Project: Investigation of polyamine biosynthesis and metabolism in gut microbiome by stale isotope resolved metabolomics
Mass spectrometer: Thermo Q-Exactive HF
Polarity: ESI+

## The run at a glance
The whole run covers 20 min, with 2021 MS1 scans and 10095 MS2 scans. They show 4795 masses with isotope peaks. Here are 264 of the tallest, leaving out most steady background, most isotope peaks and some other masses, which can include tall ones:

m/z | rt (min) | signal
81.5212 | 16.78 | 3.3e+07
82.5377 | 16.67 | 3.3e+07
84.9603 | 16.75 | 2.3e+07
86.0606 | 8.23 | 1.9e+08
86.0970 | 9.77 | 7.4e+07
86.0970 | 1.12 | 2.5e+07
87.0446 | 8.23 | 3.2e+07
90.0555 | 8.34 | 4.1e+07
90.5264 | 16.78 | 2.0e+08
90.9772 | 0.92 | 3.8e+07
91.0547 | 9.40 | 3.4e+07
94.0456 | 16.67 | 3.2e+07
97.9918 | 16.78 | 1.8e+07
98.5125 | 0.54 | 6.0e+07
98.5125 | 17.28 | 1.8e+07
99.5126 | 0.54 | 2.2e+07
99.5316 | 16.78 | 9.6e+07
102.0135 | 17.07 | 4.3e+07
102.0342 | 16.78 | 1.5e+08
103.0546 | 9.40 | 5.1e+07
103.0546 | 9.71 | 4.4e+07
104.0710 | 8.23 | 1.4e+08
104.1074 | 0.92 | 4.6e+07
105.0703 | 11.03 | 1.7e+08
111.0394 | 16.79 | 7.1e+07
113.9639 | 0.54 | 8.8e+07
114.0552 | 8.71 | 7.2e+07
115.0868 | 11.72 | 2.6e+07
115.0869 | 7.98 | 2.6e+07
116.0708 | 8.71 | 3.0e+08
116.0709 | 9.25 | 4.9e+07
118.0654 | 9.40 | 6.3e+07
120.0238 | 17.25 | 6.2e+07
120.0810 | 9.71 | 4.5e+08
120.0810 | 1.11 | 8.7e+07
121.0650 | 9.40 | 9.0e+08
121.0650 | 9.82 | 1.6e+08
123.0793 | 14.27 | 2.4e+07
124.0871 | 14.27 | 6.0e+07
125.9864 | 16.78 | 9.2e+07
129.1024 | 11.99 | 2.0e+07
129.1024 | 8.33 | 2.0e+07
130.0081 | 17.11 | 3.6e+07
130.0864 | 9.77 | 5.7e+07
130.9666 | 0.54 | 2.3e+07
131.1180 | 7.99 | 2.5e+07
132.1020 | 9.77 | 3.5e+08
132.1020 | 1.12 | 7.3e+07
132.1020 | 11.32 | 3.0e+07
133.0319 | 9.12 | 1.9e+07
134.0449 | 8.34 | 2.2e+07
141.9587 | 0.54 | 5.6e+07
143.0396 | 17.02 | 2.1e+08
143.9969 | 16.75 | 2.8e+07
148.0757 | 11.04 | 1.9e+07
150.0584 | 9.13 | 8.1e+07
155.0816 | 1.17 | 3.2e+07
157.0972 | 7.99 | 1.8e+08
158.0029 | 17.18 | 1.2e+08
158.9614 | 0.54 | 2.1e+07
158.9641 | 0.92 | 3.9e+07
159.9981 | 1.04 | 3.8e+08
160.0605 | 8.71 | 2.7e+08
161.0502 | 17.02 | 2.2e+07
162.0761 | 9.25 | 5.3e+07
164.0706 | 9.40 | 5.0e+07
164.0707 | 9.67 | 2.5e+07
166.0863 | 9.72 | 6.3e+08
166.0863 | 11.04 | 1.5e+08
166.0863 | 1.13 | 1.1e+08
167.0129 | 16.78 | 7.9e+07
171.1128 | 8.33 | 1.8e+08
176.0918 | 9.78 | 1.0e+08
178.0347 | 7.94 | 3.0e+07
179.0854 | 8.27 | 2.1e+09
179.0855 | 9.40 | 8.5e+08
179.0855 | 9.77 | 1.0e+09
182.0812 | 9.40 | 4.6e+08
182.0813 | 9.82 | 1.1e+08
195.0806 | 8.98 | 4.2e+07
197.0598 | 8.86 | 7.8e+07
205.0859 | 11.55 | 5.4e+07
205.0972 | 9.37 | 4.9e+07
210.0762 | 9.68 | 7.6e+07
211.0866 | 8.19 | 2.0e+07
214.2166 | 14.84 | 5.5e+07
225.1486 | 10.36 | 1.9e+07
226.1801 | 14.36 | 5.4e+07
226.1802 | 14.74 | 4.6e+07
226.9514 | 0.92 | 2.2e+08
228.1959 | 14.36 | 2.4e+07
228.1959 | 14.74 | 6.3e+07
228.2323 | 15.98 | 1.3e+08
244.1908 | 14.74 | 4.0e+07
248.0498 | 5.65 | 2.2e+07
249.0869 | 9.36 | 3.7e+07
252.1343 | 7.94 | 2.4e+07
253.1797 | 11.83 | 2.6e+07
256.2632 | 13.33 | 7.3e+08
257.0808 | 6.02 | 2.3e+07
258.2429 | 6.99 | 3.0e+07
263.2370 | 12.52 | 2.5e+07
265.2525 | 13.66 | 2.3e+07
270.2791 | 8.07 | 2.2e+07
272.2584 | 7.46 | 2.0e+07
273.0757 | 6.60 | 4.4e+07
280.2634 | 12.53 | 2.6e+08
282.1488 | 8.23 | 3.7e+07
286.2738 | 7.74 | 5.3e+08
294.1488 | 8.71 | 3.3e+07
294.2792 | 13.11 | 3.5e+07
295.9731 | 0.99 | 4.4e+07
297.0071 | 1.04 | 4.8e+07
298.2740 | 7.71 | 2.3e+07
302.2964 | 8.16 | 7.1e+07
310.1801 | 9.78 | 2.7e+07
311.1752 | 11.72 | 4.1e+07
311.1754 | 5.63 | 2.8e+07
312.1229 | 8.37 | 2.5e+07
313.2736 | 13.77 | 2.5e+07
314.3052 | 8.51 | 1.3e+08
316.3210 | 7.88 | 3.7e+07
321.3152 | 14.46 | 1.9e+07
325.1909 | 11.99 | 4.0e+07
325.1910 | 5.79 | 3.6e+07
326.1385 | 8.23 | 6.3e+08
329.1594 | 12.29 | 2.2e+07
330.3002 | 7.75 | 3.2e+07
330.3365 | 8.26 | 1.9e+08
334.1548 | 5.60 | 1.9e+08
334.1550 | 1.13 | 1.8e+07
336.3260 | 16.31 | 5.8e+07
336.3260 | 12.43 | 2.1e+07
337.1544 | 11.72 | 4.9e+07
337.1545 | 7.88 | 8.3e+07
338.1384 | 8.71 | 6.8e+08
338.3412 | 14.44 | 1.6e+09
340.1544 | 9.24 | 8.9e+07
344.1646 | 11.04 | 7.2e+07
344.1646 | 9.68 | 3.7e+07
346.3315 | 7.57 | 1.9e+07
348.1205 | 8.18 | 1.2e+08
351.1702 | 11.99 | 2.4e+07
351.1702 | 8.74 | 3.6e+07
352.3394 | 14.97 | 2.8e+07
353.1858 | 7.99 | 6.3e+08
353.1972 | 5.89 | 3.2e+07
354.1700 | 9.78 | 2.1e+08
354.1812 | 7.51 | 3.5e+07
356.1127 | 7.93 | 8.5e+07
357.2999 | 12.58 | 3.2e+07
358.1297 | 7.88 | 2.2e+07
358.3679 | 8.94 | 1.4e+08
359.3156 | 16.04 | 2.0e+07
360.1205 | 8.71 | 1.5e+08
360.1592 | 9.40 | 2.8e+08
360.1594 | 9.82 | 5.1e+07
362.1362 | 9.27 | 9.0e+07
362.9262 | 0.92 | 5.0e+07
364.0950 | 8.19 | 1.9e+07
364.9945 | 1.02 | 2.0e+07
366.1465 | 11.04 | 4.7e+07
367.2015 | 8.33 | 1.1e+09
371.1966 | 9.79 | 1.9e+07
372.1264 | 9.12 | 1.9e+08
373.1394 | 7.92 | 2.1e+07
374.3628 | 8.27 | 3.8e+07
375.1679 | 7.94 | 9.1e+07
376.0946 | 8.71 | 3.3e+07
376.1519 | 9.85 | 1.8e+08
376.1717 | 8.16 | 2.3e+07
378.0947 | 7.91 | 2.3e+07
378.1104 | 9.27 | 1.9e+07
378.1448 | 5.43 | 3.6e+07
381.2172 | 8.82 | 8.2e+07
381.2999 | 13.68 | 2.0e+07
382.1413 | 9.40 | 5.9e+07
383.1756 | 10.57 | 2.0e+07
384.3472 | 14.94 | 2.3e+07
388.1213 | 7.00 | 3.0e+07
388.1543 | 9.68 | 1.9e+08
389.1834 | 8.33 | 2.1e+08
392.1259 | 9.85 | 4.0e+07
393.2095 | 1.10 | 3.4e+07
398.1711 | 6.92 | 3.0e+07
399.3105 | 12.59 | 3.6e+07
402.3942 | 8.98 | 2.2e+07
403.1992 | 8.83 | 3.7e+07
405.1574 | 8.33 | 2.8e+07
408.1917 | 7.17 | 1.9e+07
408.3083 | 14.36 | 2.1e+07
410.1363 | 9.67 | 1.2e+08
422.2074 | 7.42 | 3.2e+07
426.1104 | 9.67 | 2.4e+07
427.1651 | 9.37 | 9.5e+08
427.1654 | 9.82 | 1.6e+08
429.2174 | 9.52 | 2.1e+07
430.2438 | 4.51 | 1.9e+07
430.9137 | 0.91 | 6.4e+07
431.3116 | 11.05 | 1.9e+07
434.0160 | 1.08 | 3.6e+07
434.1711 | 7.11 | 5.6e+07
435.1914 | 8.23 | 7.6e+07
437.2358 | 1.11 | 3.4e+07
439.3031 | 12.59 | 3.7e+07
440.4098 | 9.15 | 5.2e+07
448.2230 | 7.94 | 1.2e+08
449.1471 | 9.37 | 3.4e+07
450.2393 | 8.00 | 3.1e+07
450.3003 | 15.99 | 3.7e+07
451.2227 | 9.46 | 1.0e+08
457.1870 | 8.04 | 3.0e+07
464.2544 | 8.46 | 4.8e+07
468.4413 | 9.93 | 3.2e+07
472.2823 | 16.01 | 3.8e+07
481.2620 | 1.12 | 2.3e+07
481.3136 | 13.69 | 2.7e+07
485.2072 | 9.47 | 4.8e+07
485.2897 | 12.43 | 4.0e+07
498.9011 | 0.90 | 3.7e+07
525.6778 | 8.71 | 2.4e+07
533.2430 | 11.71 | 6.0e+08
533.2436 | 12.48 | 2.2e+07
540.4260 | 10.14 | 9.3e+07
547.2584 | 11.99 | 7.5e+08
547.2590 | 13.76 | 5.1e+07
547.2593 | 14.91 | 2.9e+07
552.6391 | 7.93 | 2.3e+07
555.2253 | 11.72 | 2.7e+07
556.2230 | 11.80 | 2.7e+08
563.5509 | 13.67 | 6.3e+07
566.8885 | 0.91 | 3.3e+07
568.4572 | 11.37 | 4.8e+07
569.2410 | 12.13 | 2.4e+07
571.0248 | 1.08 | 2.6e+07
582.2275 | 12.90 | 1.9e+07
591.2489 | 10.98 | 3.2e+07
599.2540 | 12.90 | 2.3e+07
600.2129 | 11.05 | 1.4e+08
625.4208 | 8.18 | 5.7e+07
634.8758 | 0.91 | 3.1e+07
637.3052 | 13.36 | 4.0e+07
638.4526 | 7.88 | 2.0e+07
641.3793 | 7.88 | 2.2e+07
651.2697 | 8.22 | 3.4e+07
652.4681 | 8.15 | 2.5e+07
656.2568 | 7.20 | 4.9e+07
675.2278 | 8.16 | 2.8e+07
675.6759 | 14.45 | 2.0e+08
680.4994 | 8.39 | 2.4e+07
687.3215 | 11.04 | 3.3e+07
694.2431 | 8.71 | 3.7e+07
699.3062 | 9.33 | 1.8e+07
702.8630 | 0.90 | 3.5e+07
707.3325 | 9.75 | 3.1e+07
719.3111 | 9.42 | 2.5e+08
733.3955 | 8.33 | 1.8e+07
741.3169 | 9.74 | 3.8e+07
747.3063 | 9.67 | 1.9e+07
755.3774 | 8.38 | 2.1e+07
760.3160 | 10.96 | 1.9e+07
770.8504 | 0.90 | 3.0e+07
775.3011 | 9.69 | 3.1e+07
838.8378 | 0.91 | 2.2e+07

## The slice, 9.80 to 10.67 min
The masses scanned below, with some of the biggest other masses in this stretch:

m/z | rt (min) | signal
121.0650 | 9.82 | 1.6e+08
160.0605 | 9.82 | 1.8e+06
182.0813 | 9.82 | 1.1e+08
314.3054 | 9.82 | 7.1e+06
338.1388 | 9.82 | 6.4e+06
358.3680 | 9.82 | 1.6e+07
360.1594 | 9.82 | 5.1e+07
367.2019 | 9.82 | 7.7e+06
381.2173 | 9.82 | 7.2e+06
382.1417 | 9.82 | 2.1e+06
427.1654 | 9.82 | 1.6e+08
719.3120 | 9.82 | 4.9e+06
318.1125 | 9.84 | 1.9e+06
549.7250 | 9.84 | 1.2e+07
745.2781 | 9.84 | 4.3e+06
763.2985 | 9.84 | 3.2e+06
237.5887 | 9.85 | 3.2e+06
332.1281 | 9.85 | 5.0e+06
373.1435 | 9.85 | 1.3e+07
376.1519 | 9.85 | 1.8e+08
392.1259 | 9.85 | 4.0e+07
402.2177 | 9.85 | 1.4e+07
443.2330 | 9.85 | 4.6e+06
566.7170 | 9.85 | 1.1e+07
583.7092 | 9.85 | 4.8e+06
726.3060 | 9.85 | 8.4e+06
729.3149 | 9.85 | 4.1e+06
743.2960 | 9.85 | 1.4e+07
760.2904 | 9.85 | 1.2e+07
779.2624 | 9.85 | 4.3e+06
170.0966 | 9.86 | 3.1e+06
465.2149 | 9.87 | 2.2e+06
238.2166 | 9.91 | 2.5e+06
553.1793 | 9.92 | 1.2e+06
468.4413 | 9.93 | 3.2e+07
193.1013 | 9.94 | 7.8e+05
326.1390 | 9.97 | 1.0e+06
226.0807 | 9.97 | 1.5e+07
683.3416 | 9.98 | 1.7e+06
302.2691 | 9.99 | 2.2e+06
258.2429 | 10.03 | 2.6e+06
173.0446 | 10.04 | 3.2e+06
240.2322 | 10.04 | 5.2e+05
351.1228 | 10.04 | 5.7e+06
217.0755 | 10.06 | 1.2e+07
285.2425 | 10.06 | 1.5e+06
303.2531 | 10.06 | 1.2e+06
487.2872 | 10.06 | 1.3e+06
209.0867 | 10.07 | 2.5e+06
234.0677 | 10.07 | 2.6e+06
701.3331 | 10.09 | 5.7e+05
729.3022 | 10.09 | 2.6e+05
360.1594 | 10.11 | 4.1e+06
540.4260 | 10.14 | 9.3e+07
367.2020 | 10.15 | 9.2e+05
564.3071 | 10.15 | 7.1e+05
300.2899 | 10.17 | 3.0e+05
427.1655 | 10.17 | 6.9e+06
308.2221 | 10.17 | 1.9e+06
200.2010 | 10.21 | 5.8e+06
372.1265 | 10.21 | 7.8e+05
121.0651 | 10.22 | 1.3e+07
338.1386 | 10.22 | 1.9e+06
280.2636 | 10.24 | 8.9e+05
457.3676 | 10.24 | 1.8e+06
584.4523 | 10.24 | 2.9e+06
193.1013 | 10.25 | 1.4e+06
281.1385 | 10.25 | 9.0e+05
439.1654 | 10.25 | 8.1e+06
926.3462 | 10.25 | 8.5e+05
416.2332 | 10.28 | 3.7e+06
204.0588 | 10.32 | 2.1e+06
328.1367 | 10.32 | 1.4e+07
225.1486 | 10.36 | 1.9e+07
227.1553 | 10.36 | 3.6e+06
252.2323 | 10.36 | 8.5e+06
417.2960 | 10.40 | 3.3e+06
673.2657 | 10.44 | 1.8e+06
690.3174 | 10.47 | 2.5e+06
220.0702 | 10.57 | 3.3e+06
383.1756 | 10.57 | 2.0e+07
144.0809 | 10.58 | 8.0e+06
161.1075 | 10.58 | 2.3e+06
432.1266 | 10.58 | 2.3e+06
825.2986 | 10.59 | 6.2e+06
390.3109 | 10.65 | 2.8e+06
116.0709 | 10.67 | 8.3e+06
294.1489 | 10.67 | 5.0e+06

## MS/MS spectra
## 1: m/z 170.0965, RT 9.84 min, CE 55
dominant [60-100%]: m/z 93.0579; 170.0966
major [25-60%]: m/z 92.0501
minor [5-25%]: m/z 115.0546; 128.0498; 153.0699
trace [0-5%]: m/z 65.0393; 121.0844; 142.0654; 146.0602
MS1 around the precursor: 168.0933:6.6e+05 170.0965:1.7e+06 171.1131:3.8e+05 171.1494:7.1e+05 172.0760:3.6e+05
The ion is C12H12N+. (p = 1.00).
Annotated peaks:
- 65.0393: C5H5+
- 92.0501: C6H6N+ loss of C6H6
- 93.0579: C6H7N+•
- 115.0546: C9H7+ loss of C3H5N
- 128.0498: C9H6N+ loss of C3H6
- 142.0654: C10H8N+ loss of C2H4
- 153.0699: C12H9+ loss of NH3
- 170.0966: C12H12N+ precursor

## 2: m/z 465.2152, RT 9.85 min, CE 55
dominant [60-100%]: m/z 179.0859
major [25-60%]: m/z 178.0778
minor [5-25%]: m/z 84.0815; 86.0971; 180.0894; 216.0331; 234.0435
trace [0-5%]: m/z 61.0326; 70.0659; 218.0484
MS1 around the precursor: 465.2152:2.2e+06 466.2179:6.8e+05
Ion formula probably C25H29N4O5+. (p = 0.83).
Annotated peaks:
- 70.0659: C4H8N+
- 84.0815: C5H10N+
- 86.0971: C5H12N+
- 178.0778: C14H10+•
- 179.0859: C14H11+

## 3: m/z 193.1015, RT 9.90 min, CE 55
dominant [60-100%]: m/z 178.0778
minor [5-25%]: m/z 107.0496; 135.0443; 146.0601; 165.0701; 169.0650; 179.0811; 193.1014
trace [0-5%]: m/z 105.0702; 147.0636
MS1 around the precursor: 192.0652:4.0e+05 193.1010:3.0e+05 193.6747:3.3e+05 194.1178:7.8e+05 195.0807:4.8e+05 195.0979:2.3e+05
The ion is C15H13+. (p = 0.96).
Structure candidates for C15H14O [M+H-H2O]+, most likely first:
- 10-methyl-9,10-dihydroanthracen-9-ol, CC1c2ccccc2C(O)c2ccccc21: 0.09
- p-Methoxystilbene, COc1ccc(C=Cc2ccccc2)cc1: 0.07
- not listed: 0.84
Annotated peaks:
- 165.0701: C13H9+ loss of C2H4
- 178.0778: C14H10+•
- 193.1014: C15H13+ precursor

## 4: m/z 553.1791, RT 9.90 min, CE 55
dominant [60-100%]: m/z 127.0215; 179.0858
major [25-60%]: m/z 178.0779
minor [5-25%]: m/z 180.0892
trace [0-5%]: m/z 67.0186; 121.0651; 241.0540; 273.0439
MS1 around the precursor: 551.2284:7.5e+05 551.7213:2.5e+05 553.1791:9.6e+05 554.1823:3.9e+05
Not annotated.

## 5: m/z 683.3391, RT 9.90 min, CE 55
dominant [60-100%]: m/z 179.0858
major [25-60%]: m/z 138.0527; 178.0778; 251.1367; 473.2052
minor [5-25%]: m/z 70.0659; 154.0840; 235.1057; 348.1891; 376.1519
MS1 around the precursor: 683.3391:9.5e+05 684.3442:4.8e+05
Small ions: 70.0659 C4H8N+. Possible markers: 70.0659 (proline immonium).

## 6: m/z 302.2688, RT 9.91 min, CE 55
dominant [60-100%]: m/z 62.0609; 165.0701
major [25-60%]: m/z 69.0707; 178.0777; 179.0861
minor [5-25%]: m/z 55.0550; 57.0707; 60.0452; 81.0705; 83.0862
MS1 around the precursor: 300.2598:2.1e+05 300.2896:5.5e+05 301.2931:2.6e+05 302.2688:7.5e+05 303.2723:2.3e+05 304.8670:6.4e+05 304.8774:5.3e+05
C17H36NO3+; most likely C17H35NO3 as [M+H]+. No structure assigned. (p = 0.79).
Structure candidates for C17H35NO3 [M+H]+, most likely first:
- CCCCCCCCCCCCC(O)CC(=O)NCCO (in silico): 0.12
- not listed: 0.88
Annotated peaks:
- 55.0550: C4H7+
- 57.0707: C4H9+
- 60.0452: C2H6NO+
- 62.0609: C2H8NO+
- 69.0707: C5H9+
- 81.0705: C6H9+
- 83.0862: C6H11+

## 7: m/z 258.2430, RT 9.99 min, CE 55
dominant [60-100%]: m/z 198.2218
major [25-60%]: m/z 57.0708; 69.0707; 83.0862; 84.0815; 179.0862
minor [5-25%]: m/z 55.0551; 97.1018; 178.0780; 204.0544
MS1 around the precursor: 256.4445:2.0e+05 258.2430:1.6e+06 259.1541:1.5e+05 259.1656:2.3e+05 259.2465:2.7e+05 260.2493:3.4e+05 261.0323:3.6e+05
C15H32NO2+; most likely C15H31NO2 as [M+H]+. No structure assigned. (p = 0.98).
Annotated peaks:
- 55.0551: C4H7+
- 57.0708: C4H9+
- 69.0707: C5H9+
- 83.0862: C6H11+
- 84.0815: C5H10N+
- 97.1018: C7H13+
- 198.2218: C13H28N+ loss of C2H4O2

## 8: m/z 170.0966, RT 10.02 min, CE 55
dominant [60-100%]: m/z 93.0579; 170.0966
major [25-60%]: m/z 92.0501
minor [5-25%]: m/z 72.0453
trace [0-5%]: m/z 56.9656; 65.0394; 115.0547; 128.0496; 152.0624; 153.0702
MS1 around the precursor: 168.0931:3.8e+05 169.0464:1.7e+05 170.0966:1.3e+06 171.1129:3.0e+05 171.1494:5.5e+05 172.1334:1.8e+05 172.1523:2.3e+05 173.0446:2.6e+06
The ion is C12H12N+. (p = 1.00). Likely class: Benzene and substituted derivatives.
Annotated peaks:
- 65.0394: C5H5+
- 92.0501: C6H6N+ loss of C6H6
- 93.0579: C6H7N+•
- 115.0547: C9H7+ loss of C3H5N
- 128.0496: C9H6N+ loss of C3H6
- 153.0702: C12H9+ loss of NH3
- 170.0966: C12H12N+ precursor

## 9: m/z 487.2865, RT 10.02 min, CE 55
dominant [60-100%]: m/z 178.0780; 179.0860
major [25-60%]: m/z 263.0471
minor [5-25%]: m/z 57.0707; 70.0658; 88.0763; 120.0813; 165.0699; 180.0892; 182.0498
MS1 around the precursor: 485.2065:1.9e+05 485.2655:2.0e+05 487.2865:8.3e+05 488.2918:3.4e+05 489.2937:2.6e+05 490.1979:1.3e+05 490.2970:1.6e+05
Small ions: 120.0813 C8H10N+, 88.0763 C4H10NO+, 70.0658 C4H8N+.

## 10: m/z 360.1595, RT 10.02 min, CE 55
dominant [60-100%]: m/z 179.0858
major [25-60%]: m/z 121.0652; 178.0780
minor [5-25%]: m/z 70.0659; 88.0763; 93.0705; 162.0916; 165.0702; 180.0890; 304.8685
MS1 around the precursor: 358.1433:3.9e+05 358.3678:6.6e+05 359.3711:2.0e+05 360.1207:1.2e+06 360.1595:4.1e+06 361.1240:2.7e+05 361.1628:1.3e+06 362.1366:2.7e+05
The ion is C23H22NO3+. (p = 0.96).
Annotated peaks:
- 70.0659: C4H8N+
- 88.0763: C4H10NO+
- 93.0705: C7H9+
- 121.0652: C8H9O+
- 162.0916: C10H12NO+
- 165.0702: C13H9+
- 178.0780: C14H10+•
- 179.0858: C14H11+

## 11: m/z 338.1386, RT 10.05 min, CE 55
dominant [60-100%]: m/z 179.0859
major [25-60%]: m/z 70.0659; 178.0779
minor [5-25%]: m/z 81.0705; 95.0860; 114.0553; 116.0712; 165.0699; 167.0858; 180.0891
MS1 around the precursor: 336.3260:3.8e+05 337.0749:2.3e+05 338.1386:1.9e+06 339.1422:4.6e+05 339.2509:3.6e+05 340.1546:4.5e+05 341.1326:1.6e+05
The ion is C20H20NO4+. (p = 1.00). Likely class: Fluorenes.
Annotated peaks:
- 70.0659: C4H8N+
- 81.0705: C6H9+
- 95.0860: C7H11+
- 114.0553: C5H8NO2+
- 116.0712: C5H10NO2+
- 165.0699: C13H9+
- 167.0858: C13H11+
- 178.0779: C14H10+•
- 179.0859: C14H11+

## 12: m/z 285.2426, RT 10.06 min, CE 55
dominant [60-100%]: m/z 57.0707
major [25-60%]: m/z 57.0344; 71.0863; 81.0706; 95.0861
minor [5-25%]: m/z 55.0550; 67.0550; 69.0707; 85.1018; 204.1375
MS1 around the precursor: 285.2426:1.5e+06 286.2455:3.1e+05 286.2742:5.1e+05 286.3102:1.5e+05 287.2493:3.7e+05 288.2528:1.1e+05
The ion is C17H33O3+. (p = 1.00). Likely class: Glycerolipids.
Annotated peaks:
- 55.0550: C4H7+
- 57.0344: C3H5O+
- 57.0707: C4H9+
- 67.0550: C5H7+
- 69.0707: C5H9+
- 71.0863: C5H11+
- 81.0706: C6H9+
- 85.1018: C6H13+
- 95.0861: C7H11+

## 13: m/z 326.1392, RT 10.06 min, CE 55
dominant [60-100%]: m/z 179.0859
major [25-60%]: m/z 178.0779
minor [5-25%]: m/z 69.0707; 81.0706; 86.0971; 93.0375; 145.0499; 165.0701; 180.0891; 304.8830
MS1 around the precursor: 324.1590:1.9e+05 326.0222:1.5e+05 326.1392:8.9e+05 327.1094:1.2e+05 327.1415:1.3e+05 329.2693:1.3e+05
Ion formula probably C19H20NO4+. (p = 0.82). Likely class: Fluorenes.
Annotated peaks:
- 69.0707: C5H9+
- 81.0706: C6H9+
- 86.0971: C5H12N+
- 145.0499: C6H9O4+
- 165.0701: C13H9+
- 178.0779: C14H10+•
- 179.0859: C14H11+

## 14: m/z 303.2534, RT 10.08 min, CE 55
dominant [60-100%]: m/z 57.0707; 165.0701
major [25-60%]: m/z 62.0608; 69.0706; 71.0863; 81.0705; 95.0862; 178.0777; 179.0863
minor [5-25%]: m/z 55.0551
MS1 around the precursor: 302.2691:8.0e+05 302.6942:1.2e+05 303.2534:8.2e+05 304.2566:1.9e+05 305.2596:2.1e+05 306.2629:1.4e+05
C17H35O4+; most likely C17H34O4 as [M+H]+. No structure assigned. (p = 0.75).
Annotated peaks:
- 55.0551: C4H7+
- 57.0707: C4H9+
- 69.0706: C5H9+
- 71.0863: C5H11+
- 81.0705: C6H9+
- 95.0862: C7H11+

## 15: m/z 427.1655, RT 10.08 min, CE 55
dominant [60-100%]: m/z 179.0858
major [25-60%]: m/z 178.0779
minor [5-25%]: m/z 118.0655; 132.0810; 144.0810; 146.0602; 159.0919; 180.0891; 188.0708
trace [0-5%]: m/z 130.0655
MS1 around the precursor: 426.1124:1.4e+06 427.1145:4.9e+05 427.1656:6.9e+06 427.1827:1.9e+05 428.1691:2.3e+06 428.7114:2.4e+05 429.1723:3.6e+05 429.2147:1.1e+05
[M+H]+ of C26H22N2O4: O=C(NC(Cc1c[nH]c2ccccc12)C(=O)O)OCC1c2ccccc2-c2ccccc21. (p = 0.90). Likely class: Fluorenes.
Structure candidates for C26H22N2O4 [M+H]+, most likely first:
- O=C(NC(Cc1c[nH]c2ccccc12)C(=O)O)OCC1c2ccccc2-c2ccccc21: 0.90
- not listed: 0.10
Annotated peaks:
- 118.0655: C8H8N+
- 132.0810: C9H10N+
- 144.0810: C10H10N+
- 146.0602: C9H8NO+
- 159.0919: C10H11N2+ tryptophan immonium
- 178.0779: C14H10+•
- 179.0858: C14H11+
- 188.0708: C11H10NO2+

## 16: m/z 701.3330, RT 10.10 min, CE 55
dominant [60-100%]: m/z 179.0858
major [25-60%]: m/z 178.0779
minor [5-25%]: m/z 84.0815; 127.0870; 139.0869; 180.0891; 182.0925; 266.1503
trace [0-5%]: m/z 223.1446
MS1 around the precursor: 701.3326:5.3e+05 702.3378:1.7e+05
Formula candidates: C32H43F2N10O6+ 0.85. Top candidate: [M+H]+ of C32H42F2N10O6. If C32H43F2N10O6+: assigned product ions: 178.0779 C9H9FN3+, 139.0869 C7H11N2O+, 127.0870 C6H11N2O+, 84.0815 C5H10N+.

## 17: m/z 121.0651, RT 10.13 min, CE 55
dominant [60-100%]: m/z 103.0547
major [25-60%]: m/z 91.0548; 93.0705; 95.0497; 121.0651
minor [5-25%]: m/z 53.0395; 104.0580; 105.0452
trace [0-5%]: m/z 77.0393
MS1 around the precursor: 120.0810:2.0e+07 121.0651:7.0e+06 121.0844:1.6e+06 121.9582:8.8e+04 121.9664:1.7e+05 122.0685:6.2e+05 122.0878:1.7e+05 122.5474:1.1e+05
The ion is C8H9O+. May be an in-source fragment. (p = 1.00).
Annotated peaks:
- 53.0395: C4H5+ loss of C4H4O
- 77.0393: C6H5+ loss of C2H4O
- 91.0548: C7H7+ loss of CH2O
- 93.0705: C7H9+ loss of CO
- 95.0497: C6H7O+ loss of C2H2
- 103.0547: C8H7+ loss of H2O
- 121.0651: C8H9O+ precursor

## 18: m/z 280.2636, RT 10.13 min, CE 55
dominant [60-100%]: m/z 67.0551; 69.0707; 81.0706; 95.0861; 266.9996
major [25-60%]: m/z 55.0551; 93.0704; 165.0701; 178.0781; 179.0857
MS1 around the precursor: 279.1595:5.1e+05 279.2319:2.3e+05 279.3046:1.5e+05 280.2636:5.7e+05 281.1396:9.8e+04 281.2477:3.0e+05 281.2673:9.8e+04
The ion is C18H34NO+. (p = 1.00).
Annotated peaks:
- 55.0551: C4H7+
- 67.0551: C5H7+
- 69.0707: C5H9+
- 81.0706: C6H9+
- 93.0704: C7H9+
- 95.0861: C7H11+

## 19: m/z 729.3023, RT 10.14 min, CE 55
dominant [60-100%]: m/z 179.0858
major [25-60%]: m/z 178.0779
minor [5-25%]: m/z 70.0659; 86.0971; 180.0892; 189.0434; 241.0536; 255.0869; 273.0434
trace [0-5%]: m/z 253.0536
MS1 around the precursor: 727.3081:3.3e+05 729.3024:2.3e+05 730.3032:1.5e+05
Small ions: 86.0971 C5H12N+, 70.0659 C4H8N+.

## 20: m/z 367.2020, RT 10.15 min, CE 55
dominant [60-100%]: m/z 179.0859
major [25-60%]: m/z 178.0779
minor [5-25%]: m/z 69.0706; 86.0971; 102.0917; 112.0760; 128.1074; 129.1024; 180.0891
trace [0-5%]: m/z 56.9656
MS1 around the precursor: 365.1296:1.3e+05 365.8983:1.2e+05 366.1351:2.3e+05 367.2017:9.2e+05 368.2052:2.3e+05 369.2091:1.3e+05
C22H27N2O3+; most likely C22H26N2O3 as [M+H]+. No structure assigned. (p = 0.98). Likely class: Fluorenes.
Structure candidates for C22H26N2O3 [M+H]+, most likely first:
- CC(=O)NCCCCCNC(=O)OCC1c2ccccc2-c2ccccc21 (in silico): 0.22
- not listed: 0.78
Annotated peaks:
- 69.0706: C5H9+
- 86.0971: C5H12N+
- 102.0917: C5H12NO+
- 112.0760: C6H10NO+
- 128.1074: C7H14NO+
- 129.1024: C6H13N2O+
- 178.0779: C14H10+•
- 179.0859: C14H11+

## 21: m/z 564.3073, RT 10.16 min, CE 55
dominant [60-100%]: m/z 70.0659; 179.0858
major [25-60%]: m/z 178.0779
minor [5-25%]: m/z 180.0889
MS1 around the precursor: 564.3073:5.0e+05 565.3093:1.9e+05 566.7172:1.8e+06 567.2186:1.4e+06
Ion formula probably C32H42N3O6+. (p = 0.84).
Annotated peaks:
- 70.0659: C4H8N+
- 178.0779: C14H10+•
- 179.0858: C14H11+

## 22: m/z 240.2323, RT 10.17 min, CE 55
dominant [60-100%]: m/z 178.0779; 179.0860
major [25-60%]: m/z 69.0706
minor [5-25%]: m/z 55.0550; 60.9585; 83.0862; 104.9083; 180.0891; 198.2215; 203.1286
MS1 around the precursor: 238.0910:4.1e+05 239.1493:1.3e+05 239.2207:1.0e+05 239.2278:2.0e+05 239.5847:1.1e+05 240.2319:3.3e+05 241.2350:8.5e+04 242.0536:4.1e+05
The ion is C15H30NO+. Another ion of the same compound would help confirm this. Some main peaks are unassigned, so the spectrum may be mixed.

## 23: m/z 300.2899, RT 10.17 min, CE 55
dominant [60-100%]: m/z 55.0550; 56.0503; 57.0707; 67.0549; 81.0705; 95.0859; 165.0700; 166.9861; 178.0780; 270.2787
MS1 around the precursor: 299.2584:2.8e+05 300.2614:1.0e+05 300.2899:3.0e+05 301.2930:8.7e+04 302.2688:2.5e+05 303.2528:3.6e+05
The ion is C18H38NO2+.

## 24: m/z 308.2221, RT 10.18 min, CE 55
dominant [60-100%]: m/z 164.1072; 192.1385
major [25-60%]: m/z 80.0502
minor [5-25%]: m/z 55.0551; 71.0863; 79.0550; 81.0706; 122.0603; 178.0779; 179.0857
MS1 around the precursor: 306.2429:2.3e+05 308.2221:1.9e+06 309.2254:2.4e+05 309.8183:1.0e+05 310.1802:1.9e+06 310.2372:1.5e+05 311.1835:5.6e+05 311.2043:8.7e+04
C18H30NO3+; most likely C18H29NO3 as [M+H]+. No structure assigned. (p = 0.89).
Annotated peaks:
- 55.0551: C4H7+
- 71.0863: C5H11+
- 79.0550: C6H7+
- 80.0502: C5H6N+
- 81.0706: C6H9+
- 122.0603: C7H8NO+
- 164.1072: C10H14NO+
- 192.1385: C12H18NO+

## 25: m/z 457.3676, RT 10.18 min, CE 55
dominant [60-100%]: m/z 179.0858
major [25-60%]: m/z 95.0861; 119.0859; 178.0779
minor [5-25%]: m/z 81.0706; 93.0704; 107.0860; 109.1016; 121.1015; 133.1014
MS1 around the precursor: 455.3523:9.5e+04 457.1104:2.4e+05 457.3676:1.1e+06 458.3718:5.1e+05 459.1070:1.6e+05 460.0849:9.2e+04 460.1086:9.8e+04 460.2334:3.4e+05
The ion is C30H49O3+. (p = 1.00).
Annotated peaks:
- 81.0706: C6H9+
- 93.0704: C7H9+
- 95.0861: C7H11+
- 107.0860: C8H11+
- 109.1016: C8H13+
- 119.0859: C9H11+
- 121.1015: C9H13+
- 133.1014: C10H13+
- 178.0779: C14H10+•
- 179.0858: C14H11+

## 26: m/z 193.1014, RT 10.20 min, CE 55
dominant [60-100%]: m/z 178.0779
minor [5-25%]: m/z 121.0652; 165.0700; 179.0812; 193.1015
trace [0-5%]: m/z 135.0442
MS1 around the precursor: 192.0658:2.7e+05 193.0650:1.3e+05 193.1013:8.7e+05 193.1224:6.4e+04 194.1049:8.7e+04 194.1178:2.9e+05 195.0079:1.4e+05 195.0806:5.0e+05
The ion is C15H13+. (p = 0.96).
Structure candidates for C15H14O [M+H-H2O]+, most likely first:
- 10-methyl-9,10-dihydroanthracen-9-ol, CC1c2ccccc2C(O)c2ccccc21: 0.09
- p-Methoxystilbene, COc1ccc(C=Cc2ccccc2)cc1: 0.07
- not listed: 0.84
Annotated peaks:
- 165.0700: C13H9+ loss of C2H4
- 178.0779: C14H10+•
- 193.1015: C15H13+ precursor

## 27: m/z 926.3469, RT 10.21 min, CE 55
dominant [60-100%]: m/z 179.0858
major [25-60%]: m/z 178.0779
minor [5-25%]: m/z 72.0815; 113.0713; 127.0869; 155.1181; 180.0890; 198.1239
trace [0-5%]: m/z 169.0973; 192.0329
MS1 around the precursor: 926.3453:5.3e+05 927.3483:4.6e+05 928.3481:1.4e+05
Small ions: 127.0869 C6H11N2O+, 113.0713 C5H9N2O+, 72.0815 C4H10N+.

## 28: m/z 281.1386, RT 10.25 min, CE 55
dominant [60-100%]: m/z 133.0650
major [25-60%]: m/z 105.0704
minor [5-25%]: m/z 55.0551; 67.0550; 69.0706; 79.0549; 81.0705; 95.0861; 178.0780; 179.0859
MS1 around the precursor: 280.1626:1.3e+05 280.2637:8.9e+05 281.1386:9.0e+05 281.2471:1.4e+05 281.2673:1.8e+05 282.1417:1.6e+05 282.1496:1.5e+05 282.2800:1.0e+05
The ion is C15H21O5+. (p = 0.96).
Annotated peaks:
- 55.0551: C4H7+
- 67.0550: C5H7+
- 69.0706: C5H9+
- 79.0549: C6H7+
- 81.0705: C6H9+
- 95.0861: C7H11+
- 105.0704: C8H9+
- 133.0650: C9H9O+
- 178.0780: C14H10+•
- 179.0859: C14H11+

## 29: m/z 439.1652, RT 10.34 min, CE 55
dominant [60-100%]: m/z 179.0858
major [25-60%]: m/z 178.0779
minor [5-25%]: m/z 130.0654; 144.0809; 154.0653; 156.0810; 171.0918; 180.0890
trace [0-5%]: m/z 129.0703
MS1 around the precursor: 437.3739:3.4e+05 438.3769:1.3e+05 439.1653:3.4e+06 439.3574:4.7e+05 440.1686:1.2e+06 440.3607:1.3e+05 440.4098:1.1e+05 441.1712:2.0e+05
[M+H]+ of C27H22N2O4; a weak lead is O=C(O)C1Cc2c([nH]c3ccccc23)CN1C(=O)OCC1c2ccccc2-c2ccccc21 or something close to it. (p = 0.50).
Structure candidates for C27H22N2O4 [M+H]+, most likely first:
- O=C(O)C1Cc2c([nH]c3ccccc23)CN1C(=O)OCC1c2ccccc2-c2ccccc21: 0.18
- O=C(O)C1c2[nH]c3ccccc3c2CCN1C(=O)OCC1c2ccccc2-c2ccccc21: 0.09
- not listed: 0.73
Annotated peaks:
- 130.0654: C9H8N+
- 144.0809: C10H10N+
- 154.0653: C11H8N+
- 156.0810: C11H10N+
- 171.0918: C11H11N2+
- 178.0779: C14H10+•
- 179.0858: C14H11+

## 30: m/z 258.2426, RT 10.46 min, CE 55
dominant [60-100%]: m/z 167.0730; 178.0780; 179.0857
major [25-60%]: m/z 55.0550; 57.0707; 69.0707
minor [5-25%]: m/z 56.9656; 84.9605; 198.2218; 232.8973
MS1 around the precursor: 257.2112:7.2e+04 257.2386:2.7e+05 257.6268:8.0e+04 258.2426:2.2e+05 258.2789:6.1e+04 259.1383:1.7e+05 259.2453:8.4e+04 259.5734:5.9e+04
Precursor loses C2H4O2 to 198.2218. Small ions: 69.0707 C5H9+.

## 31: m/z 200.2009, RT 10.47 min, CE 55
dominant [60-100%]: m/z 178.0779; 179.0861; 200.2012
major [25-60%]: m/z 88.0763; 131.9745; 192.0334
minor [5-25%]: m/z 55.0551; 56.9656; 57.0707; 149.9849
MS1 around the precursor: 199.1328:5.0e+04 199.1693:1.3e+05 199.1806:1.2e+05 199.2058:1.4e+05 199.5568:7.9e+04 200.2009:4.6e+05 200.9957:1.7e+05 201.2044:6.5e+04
C12H26NO+; most likely C12H25NO as [M+H]+. No structure assigned. Some main peaks are unassigned, so the spectrum may be mixed.

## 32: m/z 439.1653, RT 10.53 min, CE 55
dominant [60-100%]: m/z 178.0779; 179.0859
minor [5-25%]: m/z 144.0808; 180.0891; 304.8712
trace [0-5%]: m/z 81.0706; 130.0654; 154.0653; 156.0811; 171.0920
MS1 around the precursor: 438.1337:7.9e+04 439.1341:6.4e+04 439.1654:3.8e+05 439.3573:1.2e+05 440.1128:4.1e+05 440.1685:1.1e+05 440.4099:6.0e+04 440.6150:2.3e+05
[M+H]+ of C27H22N2O4; a weak lead is O=C(O)C1Cc2c([nH]c3ccccc23)CN1C(=O)OCC1c2ccccc2-c2ccccc21 or something close to it. (p = 0.50).
Structure candidates for C27H22N2O4 [M+H]+, most likely first:
- O=C(O)C1Cc2c([nH]c3ccccc23)CN1C(=O)OCC1c2ccccc2-c2ccccc21: 0.18
- O=C(O)C1c2[nH]c3ccccc3c2CCN1C(=O)OCC1c2ccccc2-c2ccccc21: 0.09
- not listed: 0.73
Annotated peaks:
- 81.0706: C6H9+
- 130.0654: C9H8N+
- 144.0808: C10H10N+
- 171.0920: C11H11N2+
- 178.0779: C14H10+•
- 179.0859: C14H11+

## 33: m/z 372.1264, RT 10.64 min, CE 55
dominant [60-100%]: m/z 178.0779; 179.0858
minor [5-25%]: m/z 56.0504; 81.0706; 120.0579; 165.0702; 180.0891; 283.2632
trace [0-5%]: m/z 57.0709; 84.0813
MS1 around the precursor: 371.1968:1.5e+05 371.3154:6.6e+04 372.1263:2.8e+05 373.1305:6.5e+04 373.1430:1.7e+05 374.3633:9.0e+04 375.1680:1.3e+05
The ion is C20H22NO4S+. (p = 0.99).
Annotated peaks:
- 56.0504: C3H6N+
- 81.0706: C6H9+
- 84.0813: C5H10N+
- 165.0702: C13H9+
- 178.0779: C14H10+•
- 179.0858: C14H11+

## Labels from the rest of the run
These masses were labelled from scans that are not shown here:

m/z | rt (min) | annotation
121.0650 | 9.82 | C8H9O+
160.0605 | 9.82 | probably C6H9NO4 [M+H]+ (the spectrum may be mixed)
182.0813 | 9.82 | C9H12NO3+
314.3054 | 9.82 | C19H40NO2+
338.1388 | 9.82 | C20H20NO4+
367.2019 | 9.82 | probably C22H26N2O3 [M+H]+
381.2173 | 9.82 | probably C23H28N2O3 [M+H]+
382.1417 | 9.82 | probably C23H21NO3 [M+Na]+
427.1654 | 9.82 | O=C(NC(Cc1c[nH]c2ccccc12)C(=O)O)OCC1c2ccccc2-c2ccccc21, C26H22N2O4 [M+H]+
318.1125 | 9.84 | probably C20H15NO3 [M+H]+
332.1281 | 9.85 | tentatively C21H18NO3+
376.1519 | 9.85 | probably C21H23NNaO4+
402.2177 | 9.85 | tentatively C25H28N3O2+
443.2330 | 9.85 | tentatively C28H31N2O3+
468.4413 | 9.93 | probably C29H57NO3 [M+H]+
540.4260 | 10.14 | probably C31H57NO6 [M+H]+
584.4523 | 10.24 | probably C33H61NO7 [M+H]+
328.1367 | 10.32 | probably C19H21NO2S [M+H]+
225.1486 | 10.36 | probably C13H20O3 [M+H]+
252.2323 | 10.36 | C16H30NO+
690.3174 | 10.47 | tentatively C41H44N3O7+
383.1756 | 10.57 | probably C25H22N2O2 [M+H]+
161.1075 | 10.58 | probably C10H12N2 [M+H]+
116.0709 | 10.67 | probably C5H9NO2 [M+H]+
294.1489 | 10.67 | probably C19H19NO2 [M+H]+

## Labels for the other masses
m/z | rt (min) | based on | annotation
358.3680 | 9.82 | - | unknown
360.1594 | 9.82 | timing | probably [M+H]+ of the molecule that gives 382.1417 (C23H21NO3)
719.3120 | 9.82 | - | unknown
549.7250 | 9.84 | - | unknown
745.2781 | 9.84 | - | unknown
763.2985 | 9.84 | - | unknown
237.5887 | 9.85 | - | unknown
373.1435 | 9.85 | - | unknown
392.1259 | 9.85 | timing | probably [M+K]+ of the molecule that gives 376.1519 (C21H23NO4)
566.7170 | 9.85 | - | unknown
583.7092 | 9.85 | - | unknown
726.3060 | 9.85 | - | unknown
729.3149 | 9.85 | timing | probably [2M+Na]+ of the molecule that gives 376.1519 (C21H23NO4)
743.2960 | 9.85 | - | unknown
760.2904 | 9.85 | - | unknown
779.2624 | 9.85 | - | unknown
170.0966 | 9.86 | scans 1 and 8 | C12H12N+
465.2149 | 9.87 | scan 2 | tentatively C25H29N4O5+
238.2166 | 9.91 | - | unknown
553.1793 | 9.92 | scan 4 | unknown
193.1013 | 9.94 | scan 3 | C15H13+
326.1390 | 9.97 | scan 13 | tentatively C19H20NO4+
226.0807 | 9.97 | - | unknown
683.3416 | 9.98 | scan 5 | unknown
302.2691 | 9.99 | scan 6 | probably C17H35NO3 [M+H]+
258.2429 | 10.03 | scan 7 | probably C15H31NO2 [M+H]+
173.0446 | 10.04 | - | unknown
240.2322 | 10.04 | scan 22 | probably C15H30NO+ (the spectrum may be mixed)
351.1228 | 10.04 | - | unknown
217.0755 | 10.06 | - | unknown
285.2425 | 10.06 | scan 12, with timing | probably [M+H-H2O]+ of the molecule that gives 303.2531 (C17H34O4)
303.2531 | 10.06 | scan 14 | probably C17H34O4 [M+H]+
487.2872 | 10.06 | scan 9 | unknown
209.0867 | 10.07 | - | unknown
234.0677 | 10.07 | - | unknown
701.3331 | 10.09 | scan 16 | unknown
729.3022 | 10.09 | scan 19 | unknown
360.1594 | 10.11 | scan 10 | C23H22NO3+
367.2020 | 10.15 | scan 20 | probably C22H26N2O3 [M+H]+
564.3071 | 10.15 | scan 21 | tentatively C32H42N3O6+
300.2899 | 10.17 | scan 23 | probably C18H38NO2+
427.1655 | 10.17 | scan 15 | O=C(NC(Cc1c[nH]c2ccccc12)C(=O)O)OCC1c2ccccc2-c2ccccc21, C26H22N2O4 [M+H]+
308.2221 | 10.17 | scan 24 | probably C18H29NO3 [M+H]+
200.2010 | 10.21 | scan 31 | probably C12H25NO [M+H]+ (the spectrum may be mixed)
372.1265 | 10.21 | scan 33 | C20H22NO4S+
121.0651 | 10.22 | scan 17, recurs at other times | C8H9O+ (perhaps background, or a peak's tail)
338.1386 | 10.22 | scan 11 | C20H20NO4+
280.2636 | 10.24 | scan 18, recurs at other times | C18H34NO+ (perhaps background, or a peak's tail)
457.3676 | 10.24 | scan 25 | C30H49O3+
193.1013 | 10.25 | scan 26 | C15H13+
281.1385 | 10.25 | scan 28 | C15H21O5+
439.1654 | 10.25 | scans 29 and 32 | tentatively O=C(O)C1Cc2c([nH]c3ccccc23)CN1C(=O)OCC1c2ccccc2-c2ccccc21 or an isomer, C27H22N2O4 [M+H]+
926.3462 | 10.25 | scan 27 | unknown
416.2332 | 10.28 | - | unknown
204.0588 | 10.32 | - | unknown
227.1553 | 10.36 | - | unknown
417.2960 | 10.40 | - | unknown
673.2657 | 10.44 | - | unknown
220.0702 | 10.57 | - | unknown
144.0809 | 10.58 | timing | probably [M+H-NH3]+ of the molecule that gives 161.1075 (C10H12N2)
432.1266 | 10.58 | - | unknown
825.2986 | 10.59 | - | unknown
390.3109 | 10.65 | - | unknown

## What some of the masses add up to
- At 9.82 min, 2 masses probably come from one molecule, C23H21NO3: 382.1417 [M+Na]+ and 360.1594 [M+H]+.
- At 9.85 min, 3 masses probably come from one molecule, C21H23NO4: 376.1519 [M+Na]+, 392.1259 [M+K]+ and 729.3149 [2M+Na]+.
- At 10.06 min, 2 masses probably come from one molecule, C17H34O4: 303.2531 [M+H]+ and 285.2425 [M+H-H2O]+.
- At 10.58 min, 2 masses probably come from one molecule, C10H12N2: 161.1075 [M+H]+ and 144.0809 [M+H-NH3]+.